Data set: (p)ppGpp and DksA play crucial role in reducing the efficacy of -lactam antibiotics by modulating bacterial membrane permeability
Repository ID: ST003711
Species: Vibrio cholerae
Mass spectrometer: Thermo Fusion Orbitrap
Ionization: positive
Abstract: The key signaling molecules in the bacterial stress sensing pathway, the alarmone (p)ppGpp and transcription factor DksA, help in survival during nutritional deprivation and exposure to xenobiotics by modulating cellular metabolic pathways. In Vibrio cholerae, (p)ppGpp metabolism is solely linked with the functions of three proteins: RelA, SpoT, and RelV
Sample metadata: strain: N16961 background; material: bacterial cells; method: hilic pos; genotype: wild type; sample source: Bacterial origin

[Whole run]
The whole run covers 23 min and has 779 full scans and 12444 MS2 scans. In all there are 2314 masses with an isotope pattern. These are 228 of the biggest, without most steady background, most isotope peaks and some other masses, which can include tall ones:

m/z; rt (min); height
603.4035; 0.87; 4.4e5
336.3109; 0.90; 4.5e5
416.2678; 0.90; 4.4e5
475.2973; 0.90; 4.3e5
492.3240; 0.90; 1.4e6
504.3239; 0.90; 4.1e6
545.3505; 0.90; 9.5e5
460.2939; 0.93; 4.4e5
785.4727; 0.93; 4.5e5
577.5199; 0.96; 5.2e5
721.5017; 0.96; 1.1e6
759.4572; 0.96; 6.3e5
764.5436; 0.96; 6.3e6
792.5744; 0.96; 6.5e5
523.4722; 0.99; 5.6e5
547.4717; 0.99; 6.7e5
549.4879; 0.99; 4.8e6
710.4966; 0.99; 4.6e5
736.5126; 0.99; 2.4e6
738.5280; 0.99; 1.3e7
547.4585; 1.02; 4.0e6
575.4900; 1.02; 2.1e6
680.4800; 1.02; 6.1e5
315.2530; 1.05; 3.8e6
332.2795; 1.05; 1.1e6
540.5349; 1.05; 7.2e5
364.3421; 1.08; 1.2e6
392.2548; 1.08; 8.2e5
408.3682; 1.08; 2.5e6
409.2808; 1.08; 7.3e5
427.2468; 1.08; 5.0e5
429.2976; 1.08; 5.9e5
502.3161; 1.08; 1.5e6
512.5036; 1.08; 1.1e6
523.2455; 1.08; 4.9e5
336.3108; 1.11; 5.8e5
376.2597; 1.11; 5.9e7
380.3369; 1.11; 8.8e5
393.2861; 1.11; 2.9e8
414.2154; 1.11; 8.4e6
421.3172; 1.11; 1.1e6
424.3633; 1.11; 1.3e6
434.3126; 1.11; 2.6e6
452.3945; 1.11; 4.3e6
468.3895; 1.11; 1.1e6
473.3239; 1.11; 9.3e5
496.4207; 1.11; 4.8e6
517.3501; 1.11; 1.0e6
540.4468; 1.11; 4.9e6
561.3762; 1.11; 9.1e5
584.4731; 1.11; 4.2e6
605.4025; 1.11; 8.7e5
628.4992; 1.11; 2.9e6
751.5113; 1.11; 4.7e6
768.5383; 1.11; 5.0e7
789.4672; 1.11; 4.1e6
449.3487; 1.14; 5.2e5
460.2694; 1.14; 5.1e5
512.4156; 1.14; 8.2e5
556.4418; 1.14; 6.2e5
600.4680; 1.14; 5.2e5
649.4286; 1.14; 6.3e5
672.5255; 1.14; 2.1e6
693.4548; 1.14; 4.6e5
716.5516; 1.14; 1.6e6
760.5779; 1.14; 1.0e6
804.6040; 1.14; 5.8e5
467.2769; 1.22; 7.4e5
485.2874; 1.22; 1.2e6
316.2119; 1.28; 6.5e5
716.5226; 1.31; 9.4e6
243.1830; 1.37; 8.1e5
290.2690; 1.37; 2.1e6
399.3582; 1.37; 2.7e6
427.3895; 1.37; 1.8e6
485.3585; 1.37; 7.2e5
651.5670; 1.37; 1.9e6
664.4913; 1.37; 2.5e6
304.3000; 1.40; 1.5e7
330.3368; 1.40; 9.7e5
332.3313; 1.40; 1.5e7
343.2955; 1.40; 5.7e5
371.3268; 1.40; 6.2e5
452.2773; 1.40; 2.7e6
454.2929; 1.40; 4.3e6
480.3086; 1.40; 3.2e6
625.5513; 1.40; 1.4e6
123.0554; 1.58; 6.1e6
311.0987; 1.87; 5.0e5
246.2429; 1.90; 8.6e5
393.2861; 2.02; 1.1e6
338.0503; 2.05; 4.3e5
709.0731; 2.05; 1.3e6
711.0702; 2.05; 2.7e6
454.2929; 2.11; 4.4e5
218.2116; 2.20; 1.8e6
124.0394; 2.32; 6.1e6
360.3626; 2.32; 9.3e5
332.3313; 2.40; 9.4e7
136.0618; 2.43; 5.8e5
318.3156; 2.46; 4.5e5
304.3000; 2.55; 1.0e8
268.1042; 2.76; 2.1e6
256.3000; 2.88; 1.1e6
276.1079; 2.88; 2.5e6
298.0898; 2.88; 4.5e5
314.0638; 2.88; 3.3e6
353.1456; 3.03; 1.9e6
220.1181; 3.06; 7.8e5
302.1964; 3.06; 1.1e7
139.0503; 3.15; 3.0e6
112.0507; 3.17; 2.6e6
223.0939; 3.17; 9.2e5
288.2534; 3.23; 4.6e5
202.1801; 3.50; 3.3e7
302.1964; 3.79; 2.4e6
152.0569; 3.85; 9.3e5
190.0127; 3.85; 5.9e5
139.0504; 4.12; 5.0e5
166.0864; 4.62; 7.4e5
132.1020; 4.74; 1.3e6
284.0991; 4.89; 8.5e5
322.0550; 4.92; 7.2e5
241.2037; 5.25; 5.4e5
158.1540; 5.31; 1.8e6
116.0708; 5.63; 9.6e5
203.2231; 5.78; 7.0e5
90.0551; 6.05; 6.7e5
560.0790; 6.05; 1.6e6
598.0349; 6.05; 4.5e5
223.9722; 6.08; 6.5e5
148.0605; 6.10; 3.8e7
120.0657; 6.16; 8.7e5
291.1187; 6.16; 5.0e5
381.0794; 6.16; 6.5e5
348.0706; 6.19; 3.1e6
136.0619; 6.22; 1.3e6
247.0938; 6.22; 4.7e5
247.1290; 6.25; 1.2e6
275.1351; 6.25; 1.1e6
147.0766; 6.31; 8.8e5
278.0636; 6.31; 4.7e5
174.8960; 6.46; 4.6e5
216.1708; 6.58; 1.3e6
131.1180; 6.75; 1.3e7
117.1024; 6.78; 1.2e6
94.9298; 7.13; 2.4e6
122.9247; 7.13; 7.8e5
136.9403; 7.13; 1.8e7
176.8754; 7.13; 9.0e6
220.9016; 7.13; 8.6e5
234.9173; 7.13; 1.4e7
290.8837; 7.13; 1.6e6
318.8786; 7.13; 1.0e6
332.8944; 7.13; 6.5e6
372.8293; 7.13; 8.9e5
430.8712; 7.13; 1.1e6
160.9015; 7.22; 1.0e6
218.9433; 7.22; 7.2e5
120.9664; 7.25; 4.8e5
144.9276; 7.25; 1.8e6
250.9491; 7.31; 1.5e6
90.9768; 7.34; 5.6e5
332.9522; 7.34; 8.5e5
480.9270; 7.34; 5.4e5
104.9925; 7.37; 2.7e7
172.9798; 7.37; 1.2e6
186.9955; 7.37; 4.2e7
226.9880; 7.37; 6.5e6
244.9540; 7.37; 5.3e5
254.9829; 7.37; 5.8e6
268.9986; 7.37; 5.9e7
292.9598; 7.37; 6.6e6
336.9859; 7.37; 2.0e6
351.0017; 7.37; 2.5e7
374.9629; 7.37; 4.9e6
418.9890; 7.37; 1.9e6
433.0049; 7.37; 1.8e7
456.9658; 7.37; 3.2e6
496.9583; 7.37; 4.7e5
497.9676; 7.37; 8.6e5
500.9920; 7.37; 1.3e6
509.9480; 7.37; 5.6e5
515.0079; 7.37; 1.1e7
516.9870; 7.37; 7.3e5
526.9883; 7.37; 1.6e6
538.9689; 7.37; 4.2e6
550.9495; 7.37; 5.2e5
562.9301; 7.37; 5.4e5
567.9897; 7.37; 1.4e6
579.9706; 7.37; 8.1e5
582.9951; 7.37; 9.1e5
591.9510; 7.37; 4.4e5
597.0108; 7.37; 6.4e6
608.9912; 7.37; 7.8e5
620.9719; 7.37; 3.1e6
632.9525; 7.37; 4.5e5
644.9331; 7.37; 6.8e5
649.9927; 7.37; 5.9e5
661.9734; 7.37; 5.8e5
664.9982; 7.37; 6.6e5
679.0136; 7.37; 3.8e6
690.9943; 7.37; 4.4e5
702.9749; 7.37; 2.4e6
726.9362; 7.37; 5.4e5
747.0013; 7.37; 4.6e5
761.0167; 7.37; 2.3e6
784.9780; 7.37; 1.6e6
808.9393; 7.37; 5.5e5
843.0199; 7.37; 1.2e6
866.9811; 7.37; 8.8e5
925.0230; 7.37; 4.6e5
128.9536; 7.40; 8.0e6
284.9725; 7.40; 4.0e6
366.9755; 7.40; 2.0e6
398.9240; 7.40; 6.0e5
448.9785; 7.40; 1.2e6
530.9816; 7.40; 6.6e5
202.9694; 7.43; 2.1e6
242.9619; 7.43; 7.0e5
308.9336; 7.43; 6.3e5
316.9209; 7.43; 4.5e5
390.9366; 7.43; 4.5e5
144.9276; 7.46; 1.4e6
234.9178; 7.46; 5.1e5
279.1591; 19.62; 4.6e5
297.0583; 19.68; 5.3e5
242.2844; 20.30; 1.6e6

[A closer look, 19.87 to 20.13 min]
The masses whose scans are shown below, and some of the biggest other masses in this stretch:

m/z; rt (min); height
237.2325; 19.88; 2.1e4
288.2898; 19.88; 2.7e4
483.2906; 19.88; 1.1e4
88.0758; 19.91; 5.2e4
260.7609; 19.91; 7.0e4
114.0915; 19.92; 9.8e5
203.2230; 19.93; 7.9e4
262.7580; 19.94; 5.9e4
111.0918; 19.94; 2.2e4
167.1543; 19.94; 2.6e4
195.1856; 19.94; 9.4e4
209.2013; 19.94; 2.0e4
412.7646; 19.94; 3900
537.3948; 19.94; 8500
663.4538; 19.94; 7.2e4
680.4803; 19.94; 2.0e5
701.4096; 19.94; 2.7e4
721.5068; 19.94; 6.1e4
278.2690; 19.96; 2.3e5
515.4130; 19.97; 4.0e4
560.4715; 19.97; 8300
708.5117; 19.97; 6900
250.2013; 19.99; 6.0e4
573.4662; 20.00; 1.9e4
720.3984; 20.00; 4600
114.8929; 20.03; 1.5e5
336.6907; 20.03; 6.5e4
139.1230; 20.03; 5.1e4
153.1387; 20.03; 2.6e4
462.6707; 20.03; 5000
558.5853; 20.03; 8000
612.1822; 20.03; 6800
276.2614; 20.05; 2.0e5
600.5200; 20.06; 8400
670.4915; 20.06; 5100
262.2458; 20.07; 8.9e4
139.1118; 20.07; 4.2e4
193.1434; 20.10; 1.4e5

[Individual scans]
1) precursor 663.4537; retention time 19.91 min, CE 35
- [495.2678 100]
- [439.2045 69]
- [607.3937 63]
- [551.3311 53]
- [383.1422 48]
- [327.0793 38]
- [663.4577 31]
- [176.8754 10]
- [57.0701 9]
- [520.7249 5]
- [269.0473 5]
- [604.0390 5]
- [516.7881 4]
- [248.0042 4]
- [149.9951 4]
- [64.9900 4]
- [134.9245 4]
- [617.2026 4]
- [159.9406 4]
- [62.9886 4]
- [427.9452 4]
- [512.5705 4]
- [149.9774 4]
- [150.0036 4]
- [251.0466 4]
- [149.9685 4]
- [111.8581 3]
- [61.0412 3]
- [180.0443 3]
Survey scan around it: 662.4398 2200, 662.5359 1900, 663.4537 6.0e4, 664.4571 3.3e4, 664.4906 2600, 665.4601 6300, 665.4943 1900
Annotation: Ion formula C42H64O4P+; adduct and structure open. Confidence 0.99.
Annotated peaks: 663.4577: C42H64O4P+ precursor | 607.3937: C38H56O4P+ (loss of C4H8) | 551.3311: C34H48O4P+ | 495.2678: C30H40O4P+ | 439.2045: C26H32O4P+ | 383.1422: C22H24O4P+ | 327.0793: C18H16O4P+ | 57.0701: C4H9+

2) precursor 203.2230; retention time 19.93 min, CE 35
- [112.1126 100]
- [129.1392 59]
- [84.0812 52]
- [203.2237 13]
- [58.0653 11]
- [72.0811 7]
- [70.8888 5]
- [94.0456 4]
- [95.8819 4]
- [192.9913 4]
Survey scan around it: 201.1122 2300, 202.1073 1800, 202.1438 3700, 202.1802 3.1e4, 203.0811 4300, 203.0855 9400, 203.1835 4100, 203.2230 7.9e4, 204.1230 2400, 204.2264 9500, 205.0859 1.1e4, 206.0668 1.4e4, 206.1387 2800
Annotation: C10H26N4, seen as [M+H]+. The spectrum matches Spermine, NCCCNCCCCNCCCN (MSI level 2). Belongs to Organic nitrogen compounds > Organonitrogen compounds.
Annotated peaks: 203.2237: C10H27N4+ precursor | 129.1392: C7H17N2+ (loss of C3H10N2) | 84.0812: C5H10N+ | 72.0811: C4H10N+ | 58.0653: C3H8N+

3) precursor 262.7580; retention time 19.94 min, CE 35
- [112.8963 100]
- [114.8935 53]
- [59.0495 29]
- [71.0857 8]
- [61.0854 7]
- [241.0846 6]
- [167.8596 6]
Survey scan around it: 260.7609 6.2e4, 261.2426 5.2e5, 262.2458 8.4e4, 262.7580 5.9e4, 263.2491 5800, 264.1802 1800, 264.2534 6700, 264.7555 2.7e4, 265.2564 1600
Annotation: Small ions: 59.0495 C3H7O+. The spectrum may be mixed.

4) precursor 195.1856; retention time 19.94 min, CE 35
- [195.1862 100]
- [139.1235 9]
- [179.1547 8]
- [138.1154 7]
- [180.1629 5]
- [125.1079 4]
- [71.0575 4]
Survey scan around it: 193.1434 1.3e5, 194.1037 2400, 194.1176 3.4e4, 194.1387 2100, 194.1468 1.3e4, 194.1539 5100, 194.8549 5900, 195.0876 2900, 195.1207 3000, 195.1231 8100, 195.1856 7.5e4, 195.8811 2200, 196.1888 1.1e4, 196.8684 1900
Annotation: Ion formula C12H23N2+; adduct and structure open. Confidence 0.99.
Annotated peaks: 195.1862: C12H23N2+ precursor | 179.1547: C11H19N2+ (loss of CH4) | 139.1235: C8H15N2+ (loss of C4H8) | 125.1079: C7H13N2+ (loss of C5H10)

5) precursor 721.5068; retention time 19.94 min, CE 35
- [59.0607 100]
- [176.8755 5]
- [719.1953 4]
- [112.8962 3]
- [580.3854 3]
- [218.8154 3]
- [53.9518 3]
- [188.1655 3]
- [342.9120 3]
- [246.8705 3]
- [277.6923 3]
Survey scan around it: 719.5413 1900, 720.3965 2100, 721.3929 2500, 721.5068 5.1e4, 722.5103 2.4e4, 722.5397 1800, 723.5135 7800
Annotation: Best ion formula, uncertain: C44H70N2O4P+. Another ion of the same compound would help confirm this. Confidence 0.69.
Annotated peaks: 59.0607: C2H7N2+

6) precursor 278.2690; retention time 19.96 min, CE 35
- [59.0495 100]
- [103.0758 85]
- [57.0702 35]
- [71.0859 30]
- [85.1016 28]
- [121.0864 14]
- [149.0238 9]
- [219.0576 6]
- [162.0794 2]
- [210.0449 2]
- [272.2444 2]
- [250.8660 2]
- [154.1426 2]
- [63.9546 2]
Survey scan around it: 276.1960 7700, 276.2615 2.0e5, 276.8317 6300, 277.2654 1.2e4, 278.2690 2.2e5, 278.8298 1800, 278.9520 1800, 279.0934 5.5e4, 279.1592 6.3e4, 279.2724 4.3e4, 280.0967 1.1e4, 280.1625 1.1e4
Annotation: Tentatively 1-[2-(2-methoxyethoxy)ethoxy]decane, CCCCCCCCCCOCCOCCOC or a related isomer (C15H32O3, [M+NH4]+). Confidence 0.52. Likely class: Organooxygen compounds.
Annotated peaks: 121.0864: C5H13O3+ | 103.0758: C5H11O2+ | 85.1016: C6H13+ | 71.0859: C5H11+ | 59.0495: C3H7O+ | 57.0702: C4H9+

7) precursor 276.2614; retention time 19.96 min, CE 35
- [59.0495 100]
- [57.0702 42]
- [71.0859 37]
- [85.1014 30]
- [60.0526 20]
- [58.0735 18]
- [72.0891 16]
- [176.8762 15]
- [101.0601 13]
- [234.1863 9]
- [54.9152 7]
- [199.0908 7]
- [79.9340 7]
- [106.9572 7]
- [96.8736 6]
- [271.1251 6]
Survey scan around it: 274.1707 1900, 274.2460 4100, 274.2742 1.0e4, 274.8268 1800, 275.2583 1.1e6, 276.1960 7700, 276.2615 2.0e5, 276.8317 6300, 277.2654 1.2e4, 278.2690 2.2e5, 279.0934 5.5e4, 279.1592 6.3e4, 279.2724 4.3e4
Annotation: C16H35O3+; most likely C16H34O3 as [M+H]+. No structure assigned. The selected precursor is its M+1 isotope peak. Confidence 0.92.

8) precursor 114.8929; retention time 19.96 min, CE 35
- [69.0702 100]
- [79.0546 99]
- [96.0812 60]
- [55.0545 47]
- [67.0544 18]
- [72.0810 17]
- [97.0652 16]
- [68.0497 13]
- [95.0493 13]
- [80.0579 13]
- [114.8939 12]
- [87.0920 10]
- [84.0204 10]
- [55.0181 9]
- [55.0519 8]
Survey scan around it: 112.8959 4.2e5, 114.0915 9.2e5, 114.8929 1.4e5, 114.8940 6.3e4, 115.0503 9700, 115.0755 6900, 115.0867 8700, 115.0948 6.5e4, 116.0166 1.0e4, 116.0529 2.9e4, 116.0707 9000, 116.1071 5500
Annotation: Unassigned. The spectrum may be mixed.

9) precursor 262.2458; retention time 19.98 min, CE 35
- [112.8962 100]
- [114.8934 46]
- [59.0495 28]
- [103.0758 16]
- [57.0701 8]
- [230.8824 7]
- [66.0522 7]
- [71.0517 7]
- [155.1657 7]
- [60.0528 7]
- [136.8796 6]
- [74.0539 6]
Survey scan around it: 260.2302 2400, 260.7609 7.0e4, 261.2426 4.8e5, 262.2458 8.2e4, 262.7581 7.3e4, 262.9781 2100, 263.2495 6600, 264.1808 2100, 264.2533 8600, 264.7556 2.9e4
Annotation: Ion formula C15H33O3+; adduct and structure open. The selected precursor is its M+1 isotope peak.

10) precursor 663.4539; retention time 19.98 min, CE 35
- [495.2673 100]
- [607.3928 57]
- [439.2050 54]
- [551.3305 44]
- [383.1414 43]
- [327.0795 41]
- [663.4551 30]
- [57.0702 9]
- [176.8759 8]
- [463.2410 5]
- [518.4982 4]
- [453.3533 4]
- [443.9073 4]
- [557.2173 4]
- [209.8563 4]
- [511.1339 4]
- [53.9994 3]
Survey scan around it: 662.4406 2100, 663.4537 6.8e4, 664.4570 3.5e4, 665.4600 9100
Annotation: [M+H]+ of C42H63O4P, probably Tris(2,4-di-tert-butylphenyl)phosphate, CC(C)(C)c1ccc(OP(=O)(Oc2ccc(C(C)(C)C)cc2C(C)(C)C)Oc2ccc(C(C)(C)C)cc2C(C)(C)C)c(C(C)(C)C)c1. Confidence 0.75.
Candidates for C42H63O4P [M+H]+, with the chance of each: 0.75 Tris(2,4-di-tert-butylphenyl)phosphate, CC(C)(C)c1ccc(OP(=O)(Oc2ccc(C(C)(C)C)cc2C(C)(C)C)Oc2ccc(C(C)(C)C)cc2C(C)(C)C)c(C(C)(C)C)c1 | 0.04 tris(3,5-ditert-butylphenyl) phosphate, CC(C)(C)c1cc(OP(=O)(Oc2cc(C(C)(C)C)cc(C(C)(C)C)c2)Oc2cc(C(C)(C)C)cc(C(C)(C)C)c2)cc(C(C)(C)C)c1 | 0.21 something else
Annotated peaks: 663.4551: C42H64O4P+ precursor | 607.3928: C38H56O4P+ (loss of C4H8) | 551.3305: C34H48O4P+ | 495.2673: C30H40O4P+ | 463.2410: C29H36O3P+ | 453.3533: C34H45+ | 439.2050: C26H32O4P+ | 383.1414: C22H24O4P+ | 327.0795: C18H16O4P+ | 57.0702: C4H9+

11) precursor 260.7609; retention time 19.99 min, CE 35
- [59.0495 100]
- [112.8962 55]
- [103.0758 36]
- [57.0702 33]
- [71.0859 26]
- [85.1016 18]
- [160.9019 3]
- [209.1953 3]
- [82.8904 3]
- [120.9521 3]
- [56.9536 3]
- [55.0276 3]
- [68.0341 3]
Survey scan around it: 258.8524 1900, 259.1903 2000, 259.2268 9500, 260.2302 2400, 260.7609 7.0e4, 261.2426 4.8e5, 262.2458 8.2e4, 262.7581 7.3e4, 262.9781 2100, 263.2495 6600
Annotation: Small ions: 59.0495 C3H7O+, 57.0702 C4H9+. The spectrum may be mixed.

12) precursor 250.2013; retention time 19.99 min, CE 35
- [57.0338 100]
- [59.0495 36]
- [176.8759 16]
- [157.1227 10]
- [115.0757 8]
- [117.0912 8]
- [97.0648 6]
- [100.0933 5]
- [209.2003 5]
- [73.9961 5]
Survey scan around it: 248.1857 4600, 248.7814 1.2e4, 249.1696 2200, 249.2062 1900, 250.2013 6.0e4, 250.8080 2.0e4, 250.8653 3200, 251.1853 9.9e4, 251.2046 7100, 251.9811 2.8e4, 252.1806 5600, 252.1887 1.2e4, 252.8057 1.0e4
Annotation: Best ion formula, uncertain: C12H28NO4+. Confidence 0.67.
Annotated peaks: 157.1227: C9H17O2+ | 117.0912: C6H13O2+ | 115.0757: C6H11O2+ | 97.0648: C6H9O+ | 59.0495: C3H7O+ | 57.0338: C3H5O+

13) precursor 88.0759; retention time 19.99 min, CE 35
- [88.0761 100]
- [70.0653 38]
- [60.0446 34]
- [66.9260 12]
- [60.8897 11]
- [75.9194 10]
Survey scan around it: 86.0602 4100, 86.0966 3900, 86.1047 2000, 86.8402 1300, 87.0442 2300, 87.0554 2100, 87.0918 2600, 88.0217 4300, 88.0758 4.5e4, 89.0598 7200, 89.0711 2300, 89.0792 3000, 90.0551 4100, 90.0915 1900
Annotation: C4H10NO+; most likely C4H9NO as [M+H]+. No structure assigned. Confidence 0.81.
Candidates for C4H9NO [M+H]+, with the chance of each: 0.35 N-ethylacetamide, CCNC(C)=O | 0.08 3-methylazetidin-2-ol, CC1CNC1O | 0.08 1-methylazetidin-2-ol, CN1CCC1O | 0.49 something else
Annotated peaks: 88.0761: C4H10NO+ precursor | 70.0653: C4H8N+ (loss of H2O) | 60.0446: C2H6NO+ (loss of C2H4)

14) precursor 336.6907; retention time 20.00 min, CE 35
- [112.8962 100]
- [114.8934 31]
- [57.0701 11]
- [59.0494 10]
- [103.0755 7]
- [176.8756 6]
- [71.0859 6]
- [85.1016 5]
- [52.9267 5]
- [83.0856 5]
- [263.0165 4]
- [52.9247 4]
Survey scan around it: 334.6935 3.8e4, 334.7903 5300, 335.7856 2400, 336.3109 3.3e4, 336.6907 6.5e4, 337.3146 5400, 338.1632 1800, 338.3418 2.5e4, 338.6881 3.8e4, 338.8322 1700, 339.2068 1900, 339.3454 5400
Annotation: Reads as inorganic or metal-containing ion. Confidence 0.80.

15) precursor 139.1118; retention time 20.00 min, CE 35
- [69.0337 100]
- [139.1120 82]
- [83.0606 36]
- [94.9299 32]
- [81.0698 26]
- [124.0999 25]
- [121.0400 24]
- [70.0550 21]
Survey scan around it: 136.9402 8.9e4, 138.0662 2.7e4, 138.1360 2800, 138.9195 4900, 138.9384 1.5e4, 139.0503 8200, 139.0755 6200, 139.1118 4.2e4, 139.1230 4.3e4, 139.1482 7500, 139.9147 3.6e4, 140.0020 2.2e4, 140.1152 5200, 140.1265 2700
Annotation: C9H15O+; most likely C9H14O as [M+H]+. No structure assigned. The spectrum may be mixed.

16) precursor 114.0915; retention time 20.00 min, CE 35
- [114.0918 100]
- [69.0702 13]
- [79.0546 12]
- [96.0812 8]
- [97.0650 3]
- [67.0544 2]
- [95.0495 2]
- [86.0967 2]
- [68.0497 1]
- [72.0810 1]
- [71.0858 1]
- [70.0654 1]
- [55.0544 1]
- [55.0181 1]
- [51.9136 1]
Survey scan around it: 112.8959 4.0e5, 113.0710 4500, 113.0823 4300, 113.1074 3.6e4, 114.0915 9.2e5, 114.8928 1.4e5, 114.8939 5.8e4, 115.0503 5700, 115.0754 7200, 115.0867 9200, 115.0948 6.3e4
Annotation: Ion formula C6H12NO+; adduct and structure open. Confidence 1.00.
Annotated peaks: 114.0918: C6H12NO+ precursor | 97.0650: C6H9O+ (loss of NH3) | 96.0812: C6H10N+ (loss of H2O) | 86.0967: C5H12N+ (loss of CO) | 79.0546: C6H7+ (loss of H2O + NH3) | 72.0810: C4H10N+ (loss of C2H2O) | 71.0858: C5H11+ (loss of HNCO) | 70.0654: C4H8N+ (loss of C2H4O) | 69.0702: C5H9+ (loss of CH3NO) | 68.0497: C4H6N+ (loss of C2H6O) | 67.0544: C5H7+ (loss of CH5NO) | 55.0544: C4H7+ (loss of C2H5NO) | 55.0181: C3H3O+ (loss of C3H9N)

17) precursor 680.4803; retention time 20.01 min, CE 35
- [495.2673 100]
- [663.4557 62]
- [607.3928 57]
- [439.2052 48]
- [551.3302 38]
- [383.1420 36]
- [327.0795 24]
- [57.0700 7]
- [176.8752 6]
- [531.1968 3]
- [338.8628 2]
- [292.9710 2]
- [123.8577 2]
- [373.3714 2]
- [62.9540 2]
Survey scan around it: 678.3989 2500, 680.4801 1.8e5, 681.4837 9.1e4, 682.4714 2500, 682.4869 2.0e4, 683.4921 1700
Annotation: Appears at about the same time as scan 10, and together they fit one molecule, C42H63O4P, as [M+H]+ there and [M+NH4]+ here. [M+NH4]+ of C42H63O4P, probably Tris(2,4-di-tert-butylphenyl)phosphate, CC(C)(C)c1ccc(OP(=O)(Oc2ccc(C(C)(C)C)cc2C(C)(C)C)Oc2ccc(C(C)(C)C)cc2C(C)(C)C)c(C(C)(C)C)c1. Confidence 0.84. Likely class: Organic phosphoric acids and derivatives.
Candidates for C42H63O4P [M+NH4]+, with the chance of each: 0.84 Tris(2,4-di-tert-butylphenyl)phosphate, CC(C)(C)c1ccc(OP(=O)(Oc2ccc(C(C)(C)C)cc2C(C)(C)C)Oc2ccc(C(C)(C)C)cc2C(C)(C)C)c(C(C)(C)C)c1 | 0.16 something else
Annotated peaks: 663.4557: C42H64O4P+ (loss of NH3) | 607.3928: C38H56O4P+ (loss of C4H11N) | 551.3302: C34H48O4P+ | 495.2673: C30H40O4P+ | 439.2052: C26H32O4P+ | 383.1420: C22H24O4P+ | 327.0795: C18H16O4P+ | 57.0700: C4H9+

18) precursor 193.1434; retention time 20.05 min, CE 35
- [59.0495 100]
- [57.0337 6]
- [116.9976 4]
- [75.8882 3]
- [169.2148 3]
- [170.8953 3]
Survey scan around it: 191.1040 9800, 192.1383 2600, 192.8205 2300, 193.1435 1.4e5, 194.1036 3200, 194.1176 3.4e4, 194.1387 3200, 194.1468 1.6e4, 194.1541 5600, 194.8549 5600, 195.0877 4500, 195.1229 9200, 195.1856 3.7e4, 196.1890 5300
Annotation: Ion formula C9H21O4+; adduct and structure open. Confidence 0.94.
Candidates for C9H20O4 [M+H]+, with the chance of each: 0.26 2-[2-(2-hydroxypropoxy)propoxy]propan-1-ol, CC(O)COC(C)COC(C)CO | 0.04 CC(CO)OCCCOCCCO (in silico) | 0.03 CCOCCC(OCC)OCCO (in silico) | 0.67 something else
Annotated peaks: 59.0495: C3H7O+ | 57.0337: C3H5O+

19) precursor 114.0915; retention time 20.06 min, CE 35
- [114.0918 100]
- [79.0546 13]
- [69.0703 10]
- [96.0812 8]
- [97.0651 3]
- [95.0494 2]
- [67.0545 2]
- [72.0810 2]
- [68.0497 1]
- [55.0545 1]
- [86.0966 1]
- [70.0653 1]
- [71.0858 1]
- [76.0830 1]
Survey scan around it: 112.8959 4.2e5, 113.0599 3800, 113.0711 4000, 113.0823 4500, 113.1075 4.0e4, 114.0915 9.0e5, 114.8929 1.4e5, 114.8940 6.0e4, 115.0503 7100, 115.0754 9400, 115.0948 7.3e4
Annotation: Ion formula C6H12NO+; adduct and structure open. Confidence 1.00.
Annotated peaks: 114.0918: C6H12NO+ precursor | 97.0651: C6H9O+ (loss of NH3) | 96.0812: C6H10N+ (loss of H2O) | 86.0966: C5H12N+ (loss of CO) | 79.0546: C6H7+ (loss of H2O + NH3) | 72.0810: C4H10N+ (loss of C2H2O) | 71.0858: C5H11+ (loss of HNCO) | 70.0653: C4H8N+ (loss of C2H4O) | 69.0703: C5H9+ (loss of CH3NO) | 68.0497: C4H6N+ (loss of C2H6O) | 67.0545: C5H7+ (loss of CH5NO) | 55.0545: C4H7+ (loss of C2H5NO)

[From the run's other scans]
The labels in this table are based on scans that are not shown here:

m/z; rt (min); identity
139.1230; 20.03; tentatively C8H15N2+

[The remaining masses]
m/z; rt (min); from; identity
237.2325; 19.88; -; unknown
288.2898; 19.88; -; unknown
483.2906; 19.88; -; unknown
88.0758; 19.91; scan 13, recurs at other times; probably C4H9NO [M+H]+ (perhaps background, or a peak's tail)
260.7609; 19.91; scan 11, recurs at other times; unknown (perhaps background, or a peak's tail)
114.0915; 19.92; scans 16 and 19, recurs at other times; C6H12NO+ (perhaps background, or a peak's tail)
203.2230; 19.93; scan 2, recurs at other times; putatively Spermine, C10H26N4 [M+H]+ (perhaps background, or a peak's tail)
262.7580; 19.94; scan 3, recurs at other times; unknown (perhaps background, or a peak's tail)
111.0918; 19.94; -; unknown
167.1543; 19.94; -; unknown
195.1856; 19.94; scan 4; C12H23N2+
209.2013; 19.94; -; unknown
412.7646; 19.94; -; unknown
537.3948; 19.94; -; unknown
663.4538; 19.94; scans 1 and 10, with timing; probably [M+H]+ of the molecule that gives 680.4803 (likely Tris(2,4-di-tert-butylphenyl)phosphate), usually a lab contaminant
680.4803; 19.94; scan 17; likely Tris(2,4-di-tert-butylphenyl)phosphate, C42H63O4P [M+NH4]+, usually a lab contaminant
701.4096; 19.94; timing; probably [M+K]+ of the molecule that gives 680.4803 (likely Tris(2,4-di-tert-butylphenyl)phosphate), usually a lab contaminant
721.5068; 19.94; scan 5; tentatively C44H70N2O4P+
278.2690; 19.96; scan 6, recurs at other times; tentatively 1-[2-(2-methoxyethoxy)ethoxy]decane or an isomer, C15H32O3 [M+NH4]+, usually a lab contaminant (perhaps background, or a peak's tail)
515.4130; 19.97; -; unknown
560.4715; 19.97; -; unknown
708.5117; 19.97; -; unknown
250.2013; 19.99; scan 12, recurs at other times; tentatively C12H28NO4+ (perhaps background, or a peak's tail)
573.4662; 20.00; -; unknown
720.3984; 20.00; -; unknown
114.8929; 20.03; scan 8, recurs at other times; unknown (perhaps background, or a peak's tail)
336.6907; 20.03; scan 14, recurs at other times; probably an inorganic or metal-containing ion (perhaps background, or a peak's tail)
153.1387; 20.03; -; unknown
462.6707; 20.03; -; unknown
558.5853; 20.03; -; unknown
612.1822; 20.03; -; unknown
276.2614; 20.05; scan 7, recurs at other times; perhaps an isotope peak of C16H35O3+ (perhaps background, or a peak's tail)
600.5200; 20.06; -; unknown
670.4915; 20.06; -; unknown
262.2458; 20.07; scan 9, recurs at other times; perhaps an isotope peak of C15H33O3+ (perhaps background, or a peak's tail)
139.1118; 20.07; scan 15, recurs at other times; probably C9H14O [M+H]+ (the spectrum may be mixed) (perhaps background, or a peak's tail)
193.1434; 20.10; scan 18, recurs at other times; C9H21O4+ (perhaps background, or a peak's tail)

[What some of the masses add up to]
- At 19.94 min, 3 masses probably come from one molecule, likely Tris(2,4-di-tert-butylphenyl)phosphate (C42H63O4P), usually a lab contaminant: 680.4803 [M+NH4]+, 663.4538 [M+H]+ and 701.4096 [M+K]+.